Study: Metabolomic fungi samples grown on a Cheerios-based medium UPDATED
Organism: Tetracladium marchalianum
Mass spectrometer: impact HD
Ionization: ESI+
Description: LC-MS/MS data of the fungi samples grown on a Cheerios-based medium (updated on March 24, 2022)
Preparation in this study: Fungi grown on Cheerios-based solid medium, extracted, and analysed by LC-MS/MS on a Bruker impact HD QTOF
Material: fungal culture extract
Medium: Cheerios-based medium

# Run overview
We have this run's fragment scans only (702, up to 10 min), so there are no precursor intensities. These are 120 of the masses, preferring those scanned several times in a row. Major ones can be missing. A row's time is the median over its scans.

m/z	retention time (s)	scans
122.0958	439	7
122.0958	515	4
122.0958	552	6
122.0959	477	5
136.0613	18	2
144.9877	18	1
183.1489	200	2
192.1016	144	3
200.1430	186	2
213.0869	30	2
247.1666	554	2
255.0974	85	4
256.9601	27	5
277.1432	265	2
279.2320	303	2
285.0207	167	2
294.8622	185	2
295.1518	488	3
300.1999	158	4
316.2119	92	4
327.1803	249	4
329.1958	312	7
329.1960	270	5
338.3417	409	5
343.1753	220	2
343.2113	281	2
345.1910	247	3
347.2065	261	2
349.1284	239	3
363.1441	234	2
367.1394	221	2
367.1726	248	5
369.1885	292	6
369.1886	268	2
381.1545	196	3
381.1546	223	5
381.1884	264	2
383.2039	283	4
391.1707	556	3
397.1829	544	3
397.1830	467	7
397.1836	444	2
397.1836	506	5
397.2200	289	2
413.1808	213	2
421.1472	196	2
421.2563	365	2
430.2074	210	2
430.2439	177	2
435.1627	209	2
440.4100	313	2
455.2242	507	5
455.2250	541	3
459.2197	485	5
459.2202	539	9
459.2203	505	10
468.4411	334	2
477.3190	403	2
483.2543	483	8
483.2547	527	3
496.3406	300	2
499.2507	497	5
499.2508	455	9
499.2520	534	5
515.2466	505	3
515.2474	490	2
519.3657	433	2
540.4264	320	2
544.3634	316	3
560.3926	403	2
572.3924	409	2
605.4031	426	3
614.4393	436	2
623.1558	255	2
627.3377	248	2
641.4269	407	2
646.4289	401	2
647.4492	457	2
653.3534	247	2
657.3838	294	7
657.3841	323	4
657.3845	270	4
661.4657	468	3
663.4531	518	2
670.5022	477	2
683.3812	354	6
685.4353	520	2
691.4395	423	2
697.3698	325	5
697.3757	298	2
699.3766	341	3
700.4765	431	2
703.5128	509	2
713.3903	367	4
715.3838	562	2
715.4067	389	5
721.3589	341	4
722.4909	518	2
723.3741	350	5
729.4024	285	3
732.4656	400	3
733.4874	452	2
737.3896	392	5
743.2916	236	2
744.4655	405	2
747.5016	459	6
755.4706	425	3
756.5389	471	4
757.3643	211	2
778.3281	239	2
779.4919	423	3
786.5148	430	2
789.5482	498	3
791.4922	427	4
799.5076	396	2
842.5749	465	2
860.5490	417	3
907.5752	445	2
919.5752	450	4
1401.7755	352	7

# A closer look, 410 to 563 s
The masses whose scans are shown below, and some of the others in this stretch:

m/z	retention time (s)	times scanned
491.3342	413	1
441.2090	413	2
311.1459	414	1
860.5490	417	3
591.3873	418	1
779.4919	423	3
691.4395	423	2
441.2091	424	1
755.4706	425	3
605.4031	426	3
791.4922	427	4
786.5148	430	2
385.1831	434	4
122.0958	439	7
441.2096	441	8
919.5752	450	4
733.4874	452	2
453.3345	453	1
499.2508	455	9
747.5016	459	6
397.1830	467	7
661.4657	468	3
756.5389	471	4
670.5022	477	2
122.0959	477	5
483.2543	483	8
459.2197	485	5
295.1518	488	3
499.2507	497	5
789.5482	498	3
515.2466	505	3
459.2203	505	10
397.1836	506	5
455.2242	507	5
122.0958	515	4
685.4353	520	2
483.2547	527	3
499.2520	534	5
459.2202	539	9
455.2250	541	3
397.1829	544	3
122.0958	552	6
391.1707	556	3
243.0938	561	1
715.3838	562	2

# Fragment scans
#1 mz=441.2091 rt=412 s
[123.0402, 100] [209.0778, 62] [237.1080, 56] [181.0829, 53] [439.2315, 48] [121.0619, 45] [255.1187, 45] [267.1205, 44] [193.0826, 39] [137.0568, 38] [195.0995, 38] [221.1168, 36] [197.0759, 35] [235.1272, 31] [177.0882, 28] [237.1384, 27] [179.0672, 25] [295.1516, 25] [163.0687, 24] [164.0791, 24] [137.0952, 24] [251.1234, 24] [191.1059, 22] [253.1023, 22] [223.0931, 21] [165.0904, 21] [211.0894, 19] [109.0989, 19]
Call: Ion C20H34NaO9+, likely [M+Na]+ of C20H34O9; structure open. This scan alone may not settle the call. Estimated probability 0.81.
Assigned peaks:
121.0619 C6H10NaO+
137.0952 C9H13O+
165.0904 C10H13O2+
177.0882 C9H14NaO2+
179.0672 C8H12NaO3+
181.0829 C8H14NaO3+
191.1059 C12H15O2+
193.0826 C9H14NaO3+
195.0995 C9H16NaO3+
209.0778 C9H14NaO4+
221.1168 C13H17O3+
223.0931 C10H16NaO4+
237.1080 C11H18NaO4+
251.1234 C12H20NaO4+
255.1187 C11H20NaO5+
267.1205 C12H20NaO5+
295.1516 C14H24NaO5+

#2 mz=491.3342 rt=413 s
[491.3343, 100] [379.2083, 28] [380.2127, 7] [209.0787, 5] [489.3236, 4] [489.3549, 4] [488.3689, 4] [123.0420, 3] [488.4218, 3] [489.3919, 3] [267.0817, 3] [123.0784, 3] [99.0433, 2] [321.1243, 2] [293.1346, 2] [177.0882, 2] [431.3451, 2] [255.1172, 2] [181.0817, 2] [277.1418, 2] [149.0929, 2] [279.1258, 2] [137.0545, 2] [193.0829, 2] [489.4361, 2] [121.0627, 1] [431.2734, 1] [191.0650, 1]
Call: Ion formula probably C27H48NaO6+. Estimated probability 0.59.
Assigned peaks:
99.0433 C5H7O2+
121.0627 C6H10NaO+
123.0784 C6H12NaO+
149.0929 C8H14NaO+
177.0882 C9H14NaO2+
193.0829 C9H14NaO3+
209.0787 C9H14NaO4+
277.1418 C14H22NaO4+
293.1346 C14H22NaO5+
379.2083 C19H32NaO6+
431.2734 C24H40NaO5+ (loss of C3H8O)
491.3343 C27H48NaO6+ precursor

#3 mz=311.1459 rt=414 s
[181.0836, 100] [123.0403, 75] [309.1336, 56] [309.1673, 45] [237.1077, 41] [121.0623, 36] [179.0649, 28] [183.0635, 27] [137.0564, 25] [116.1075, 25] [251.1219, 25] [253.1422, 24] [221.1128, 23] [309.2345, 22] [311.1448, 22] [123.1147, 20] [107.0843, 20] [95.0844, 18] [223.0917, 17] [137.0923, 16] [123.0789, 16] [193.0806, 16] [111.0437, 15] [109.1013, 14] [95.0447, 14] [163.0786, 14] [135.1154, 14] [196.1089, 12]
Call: Ion formula probably C14H24NaO6+. This scan alone may not settle the call.

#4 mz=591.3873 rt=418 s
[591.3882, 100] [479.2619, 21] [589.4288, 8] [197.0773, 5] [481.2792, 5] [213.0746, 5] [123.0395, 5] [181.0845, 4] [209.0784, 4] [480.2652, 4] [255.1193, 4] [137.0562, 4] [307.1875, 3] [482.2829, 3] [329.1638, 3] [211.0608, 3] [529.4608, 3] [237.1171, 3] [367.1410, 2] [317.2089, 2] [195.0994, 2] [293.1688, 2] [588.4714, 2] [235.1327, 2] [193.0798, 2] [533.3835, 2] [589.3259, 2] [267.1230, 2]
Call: Ion formula probably C32H56NaO8+. Estimated probability 0.68.
Assigned peaks:
195.0994 C9H16NaO3+
197.0773 C8H14NaO4+
209.0784 C9H14NaO4+
213.0746 C10H13O5+
235.1327 C14H19O3+
255.1193 C11H20NaO5+
267.1230 C14H19O5+
307.1875 C16H28NaO4+
479.2619 C24H40NaO8+
533.3835 C32H53O6+
591.3882 C32H56NaO8+ precursor

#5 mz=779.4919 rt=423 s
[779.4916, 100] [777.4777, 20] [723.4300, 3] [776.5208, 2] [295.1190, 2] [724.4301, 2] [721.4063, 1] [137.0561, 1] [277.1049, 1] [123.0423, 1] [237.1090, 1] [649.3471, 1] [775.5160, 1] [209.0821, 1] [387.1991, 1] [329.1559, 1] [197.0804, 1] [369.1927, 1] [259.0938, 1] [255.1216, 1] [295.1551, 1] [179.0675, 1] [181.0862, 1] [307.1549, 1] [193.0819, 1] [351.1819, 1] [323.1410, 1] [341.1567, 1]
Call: Ion formula probably C43H71O12+. This scan alone may not settle the call.

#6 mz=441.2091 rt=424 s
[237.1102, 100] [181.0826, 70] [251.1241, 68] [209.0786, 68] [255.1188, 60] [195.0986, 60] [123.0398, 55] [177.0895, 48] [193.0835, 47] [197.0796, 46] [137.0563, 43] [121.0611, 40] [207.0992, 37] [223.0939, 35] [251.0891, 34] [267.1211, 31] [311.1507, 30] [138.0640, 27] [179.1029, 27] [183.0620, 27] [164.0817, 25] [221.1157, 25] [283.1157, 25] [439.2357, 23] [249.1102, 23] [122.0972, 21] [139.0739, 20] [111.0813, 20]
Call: Ion C20H34NaO9+, likely [M+Na]+ of C20H34O9; structure open. This scan alone may not settle the call. Estimated probability 0.81.
Assigned peaks:
179.1029 C9H16NaO2+
181.0826 C8H14NaO3+
183.0620 C7H12NaO4+
193.0835 C9H14NaO3+
195.0986 C9H16NaO3+
197.0796 C10H13O4+
207.0992 C10H16NaO3+
209.0786 C9H14NaO4+
221.1157 C13H17O3+
223.0939 C10H16NaO4+
237.1102 C11H18NaO4+
249.1102 C12H18NaO4+
251.0891 C11H16NaO5+
251.1241 C12H20NaO4+
255.1188 C11H20NaO5+

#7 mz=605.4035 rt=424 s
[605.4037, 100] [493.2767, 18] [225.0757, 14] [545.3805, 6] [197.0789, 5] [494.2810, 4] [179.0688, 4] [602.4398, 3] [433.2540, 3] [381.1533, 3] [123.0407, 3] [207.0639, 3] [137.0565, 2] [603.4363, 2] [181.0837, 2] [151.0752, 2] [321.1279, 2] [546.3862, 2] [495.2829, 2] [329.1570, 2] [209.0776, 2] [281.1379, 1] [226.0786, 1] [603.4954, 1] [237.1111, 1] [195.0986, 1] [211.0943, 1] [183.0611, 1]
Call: Ion formula probably C33H58NaO8+. Estimated probability 0.69.
Assigned peaks:
151.0752 C9H11O2+
179.0688 C10H11O3+
181.0837 C8H14NaO3+
195.0986 C9H16NaO3+
197.0789 C8H14NaO4+
207.0639 C11H11O4+
209.0776 C9H14NaO4+
211.0943 C9H16NaO4+
225.0757 C11H13O5+
237.1111 C13H17O4+
281.1379 C15H21O5+
433.2540 C23H38NaO6+
493.2767 C25H42NaO8+
545.3805 C31H54NaO6+ (loss of C2H4O2)
605.4037 C33H58NaO8+ precursor

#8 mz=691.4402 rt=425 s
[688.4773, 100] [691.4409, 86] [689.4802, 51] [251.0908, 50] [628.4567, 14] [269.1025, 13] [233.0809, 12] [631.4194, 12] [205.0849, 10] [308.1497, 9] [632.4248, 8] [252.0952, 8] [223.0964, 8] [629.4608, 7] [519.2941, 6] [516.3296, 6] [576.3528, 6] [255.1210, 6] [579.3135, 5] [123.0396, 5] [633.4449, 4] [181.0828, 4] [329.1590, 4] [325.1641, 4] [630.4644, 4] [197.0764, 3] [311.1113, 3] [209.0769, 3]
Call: Ion C37H64NaO10+, likely [M+Na]+ of C37H64O10; structure open.

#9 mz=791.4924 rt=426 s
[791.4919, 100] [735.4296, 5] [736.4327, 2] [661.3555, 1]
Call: Ion formula probably C42H72NaO12+. This scan alone may not settle the call. Estimated probability 0.75.
Assigned peaks:
661.3555 C34H54NaO11+
735.4296 C38H64NaO12+ (loss of C4H8)
791.4919 C42H72NaO12+ precursor

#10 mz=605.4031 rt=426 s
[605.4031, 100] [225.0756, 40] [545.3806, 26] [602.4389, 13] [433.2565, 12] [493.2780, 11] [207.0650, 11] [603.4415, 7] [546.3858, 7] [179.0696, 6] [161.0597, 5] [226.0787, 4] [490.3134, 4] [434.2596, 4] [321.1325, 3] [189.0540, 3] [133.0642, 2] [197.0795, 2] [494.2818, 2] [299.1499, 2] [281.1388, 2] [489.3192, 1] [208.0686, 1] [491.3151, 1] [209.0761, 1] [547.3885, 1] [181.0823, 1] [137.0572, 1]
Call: Ion formula probably C33H58NaO8+. Estimated probability 0.58.
Assigned peaks:
133.0642 C9H9O+
161.0597 C10H9O2+
179.0696 C10H11O3+
189.0540 C11H9O3+
197.0795 C10H13O4+
207.0650 C11H11O4+
225.0756 C11H13O5+
281.1388 C15H21O5+
299.1499 C15H23O6+
321.1325 C17H21O6+
433.2565 C23H38NaO6+
493.2780 C25H42NaO8+
545.3806 C31H54NaO6+ (loss of C2H4O2)
605.4031 C33H58NaO8+ precursor

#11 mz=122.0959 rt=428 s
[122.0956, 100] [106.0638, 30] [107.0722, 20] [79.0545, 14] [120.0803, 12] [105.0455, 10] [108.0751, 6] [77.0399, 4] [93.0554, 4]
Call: Ion formula probably C8H12N+. This scan alone may not settle the call.

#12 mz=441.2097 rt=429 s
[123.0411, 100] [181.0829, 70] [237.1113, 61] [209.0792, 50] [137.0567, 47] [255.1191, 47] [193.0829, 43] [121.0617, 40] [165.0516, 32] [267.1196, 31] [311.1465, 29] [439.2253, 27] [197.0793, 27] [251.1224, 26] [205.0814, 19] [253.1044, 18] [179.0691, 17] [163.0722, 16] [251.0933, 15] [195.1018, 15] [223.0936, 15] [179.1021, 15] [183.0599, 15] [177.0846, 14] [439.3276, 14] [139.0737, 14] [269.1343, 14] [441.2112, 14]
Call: Ion C20H34NaO9+, likely [M+Na]+ of C20H34O9; structure open. This scan alone may not settle the call. Estimated probability 0.80.
Assigned peaks:
121.0617 C6H10NaO+
163.0722 C8H12NaO2+
165.0516 C7H10NaO3+
179.0691 C10H11O3+
181.0829 C8H14NaO3+
193.0829 C9H14NaO3+
195.1018 C11H15O3+
197.0793 C10H13O4+
209.0792 C11H13O4+
223.0936 C10H16NaO4+
237.1113 C13H17O4+
253.1044 C11H18NaO5+
255.1191 C11H20NaO5+
267.1196 C12H20NaO5+
269.1343 C12H22NaO5+
441.2112 C20H34NaO9+ precursor

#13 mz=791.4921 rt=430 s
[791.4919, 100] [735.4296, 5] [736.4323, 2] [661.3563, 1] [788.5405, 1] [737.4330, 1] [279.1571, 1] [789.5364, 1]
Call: Ion formula probably C42H72NaO12+. This scan alone may not settle the call. Estimated probability 0.75.
Assigned peaks:
661.3563 C34H54NaO11+
735.4296 C38H64NaO12+ (loss of C4H8)
791.4919 C42H72NaO12+ precursor

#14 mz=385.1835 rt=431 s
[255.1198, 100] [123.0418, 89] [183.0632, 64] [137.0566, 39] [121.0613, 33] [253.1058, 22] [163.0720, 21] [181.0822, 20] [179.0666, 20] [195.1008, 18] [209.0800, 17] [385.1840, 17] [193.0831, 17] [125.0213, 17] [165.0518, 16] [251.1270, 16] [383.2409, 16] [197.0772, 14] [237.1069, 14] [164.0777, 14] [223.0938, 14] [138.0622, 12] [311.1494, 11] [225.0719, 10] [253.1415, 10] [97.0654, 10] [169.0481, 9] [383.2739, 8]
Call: Ion formula probably C17H30NaO8+. Estimated probability 0.60.
Assigned peaks:
97.0654 C6H9O+
121.0613 C6H10NaO+
125.0213 C4H6NaO3+
163.0720 C8H12NaO2+
165.0518 C7H10NaO3+
179.0666 C8H12NaO3+
181.0822 C8H14NaO3+
183.0632 C7H12NaO4+
193.0831 C9H14NaO3+
195.1008 C11H15O3+
197.0772 C8H14NaO4+
209.0800 C11H13O4+
223.0938 C10H16NaO4+
225.0719 C9H14NaO5+
251.1270 C14H19O4+
253.1415 C12H22NaO4+
255.1198 C11H20NaO5+
311.1494 C16H23O6+
385.1840 C17H30NaO8+ precursor

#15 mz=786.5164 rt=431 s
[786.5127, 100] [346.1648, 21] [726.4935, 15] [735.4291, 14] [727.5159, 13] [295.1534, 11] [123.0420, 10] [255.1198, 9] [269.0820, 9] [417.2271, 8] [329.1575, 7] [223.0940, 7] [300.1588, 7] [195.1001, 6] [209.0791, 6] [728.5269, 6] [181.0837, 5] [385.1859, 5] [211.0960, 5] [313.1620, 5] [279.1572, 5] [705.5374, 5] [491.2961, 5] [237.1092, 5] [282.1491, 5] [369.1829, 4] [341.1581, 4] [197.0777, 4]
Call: Neutral losses: C2H4O2 to 726.4935.

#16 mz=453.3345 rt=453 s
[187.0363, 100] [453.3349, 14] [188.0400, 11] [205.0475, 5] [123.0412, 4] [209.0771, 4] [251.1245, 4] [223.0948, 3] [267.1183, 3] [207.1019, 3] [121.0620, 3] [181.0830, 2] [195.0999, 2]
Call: Ion formula probably C28H46NaO3+. Estimated probability 0.58.
Candidates for C28H46O3 [M+Na]+, with the chance of each:
Cc1c(O)cc2c(c1C=O)OC(C)(CCCC(C)CCCC(C)CCCC(C)C)CC2 (0.11)
Cc1cc(O)c(C=O)c2c1OC(C)(CCCC(C)CCCC(C)CCCC(C)C)CC2 (0.10)
CC(=O)c1c(O)ccc2c1OC(C)(CCCC(C)CCCC(C)CCCC(C)C)CC2 (0.06)
CC(=O)c1cc2c(cc1O)OC(C)(CCCC(C)CCCC(C)CCCC(C)C)CC2 (0.04)
something else (0.69)
Assigned peaks:
187.0363 C9H8NaO3+
453.3349 C28H46NaO3+ precursor

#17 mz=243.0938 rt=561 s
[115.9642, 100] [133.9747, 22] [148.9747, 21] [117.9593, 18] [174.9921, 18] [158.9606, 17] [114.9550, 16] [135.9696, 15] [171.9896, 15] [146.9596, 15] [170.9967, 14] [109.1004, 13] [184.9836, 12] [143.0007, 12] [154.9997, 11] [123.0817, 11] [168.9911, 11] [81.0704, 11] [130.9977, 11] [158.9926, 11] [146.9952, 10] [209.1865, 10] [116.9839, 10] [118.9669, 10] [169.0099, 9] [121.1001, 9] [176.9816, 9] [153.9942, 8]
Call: No confident match or formula.

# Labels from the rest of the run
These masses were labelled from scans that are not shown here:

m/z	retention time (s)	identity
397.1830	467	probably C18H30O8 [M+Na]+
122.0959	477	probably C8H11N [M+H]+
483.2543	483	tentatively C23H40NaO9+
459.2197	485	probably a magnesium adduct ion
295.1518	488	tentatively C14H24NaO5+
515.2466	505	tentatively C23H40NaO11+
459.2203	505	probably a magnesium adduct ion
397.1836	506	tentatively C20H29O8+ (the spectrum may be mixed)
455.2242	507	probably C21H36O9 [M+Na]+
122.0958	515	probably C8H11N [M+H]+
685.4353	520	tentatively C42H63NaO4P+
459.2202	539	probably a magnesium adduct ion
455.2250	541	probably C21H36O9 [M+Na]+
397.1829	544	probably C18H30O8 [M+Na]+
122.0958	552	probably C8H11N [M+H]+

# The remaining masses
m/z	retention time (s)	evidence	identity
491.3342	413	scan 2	tentatively C27H48NaO6+
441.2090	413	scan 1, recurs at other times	probably C20H34O9 [M+Na]+ (perhaps background, or a peak's tail)
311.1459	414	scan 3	tentatively C14H24NaO6+
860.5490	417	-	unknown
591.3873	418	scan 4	tentatively C32H56NaO8+
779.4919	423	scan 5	tentatively C43H71O12+
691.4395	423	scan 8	probably C37H64O10 [M+Na]+
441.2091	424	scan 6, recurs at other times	probably C20H34O9 [M+Na]+ (perhaps background, or a peak's tail)
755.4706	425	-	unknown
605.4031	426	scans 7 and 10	tentatively C33H58NaO8+
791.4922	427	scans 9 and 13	tentatively C42H72NaO12+
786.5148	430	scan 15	unknown
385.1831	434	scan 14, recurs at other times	tentatively C17H30NaO8+ (perhaps background, or a peak's tail)
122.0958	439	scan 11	tentatively C8H12N+
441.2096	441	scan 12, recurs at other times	probably C20H34O9 [M+Na]+ (perhaps background, or a peak's tail)
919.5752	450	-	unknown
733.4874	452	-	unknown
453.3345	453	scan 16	tentatively C28H46NaO3+
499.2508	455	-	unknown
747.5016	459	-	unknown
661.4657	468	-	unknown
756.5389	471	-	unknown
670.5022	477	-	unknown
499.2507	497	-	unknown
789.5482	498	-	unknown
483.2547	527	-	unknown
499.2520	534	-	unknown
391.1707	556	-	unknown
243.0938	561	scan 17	unknown
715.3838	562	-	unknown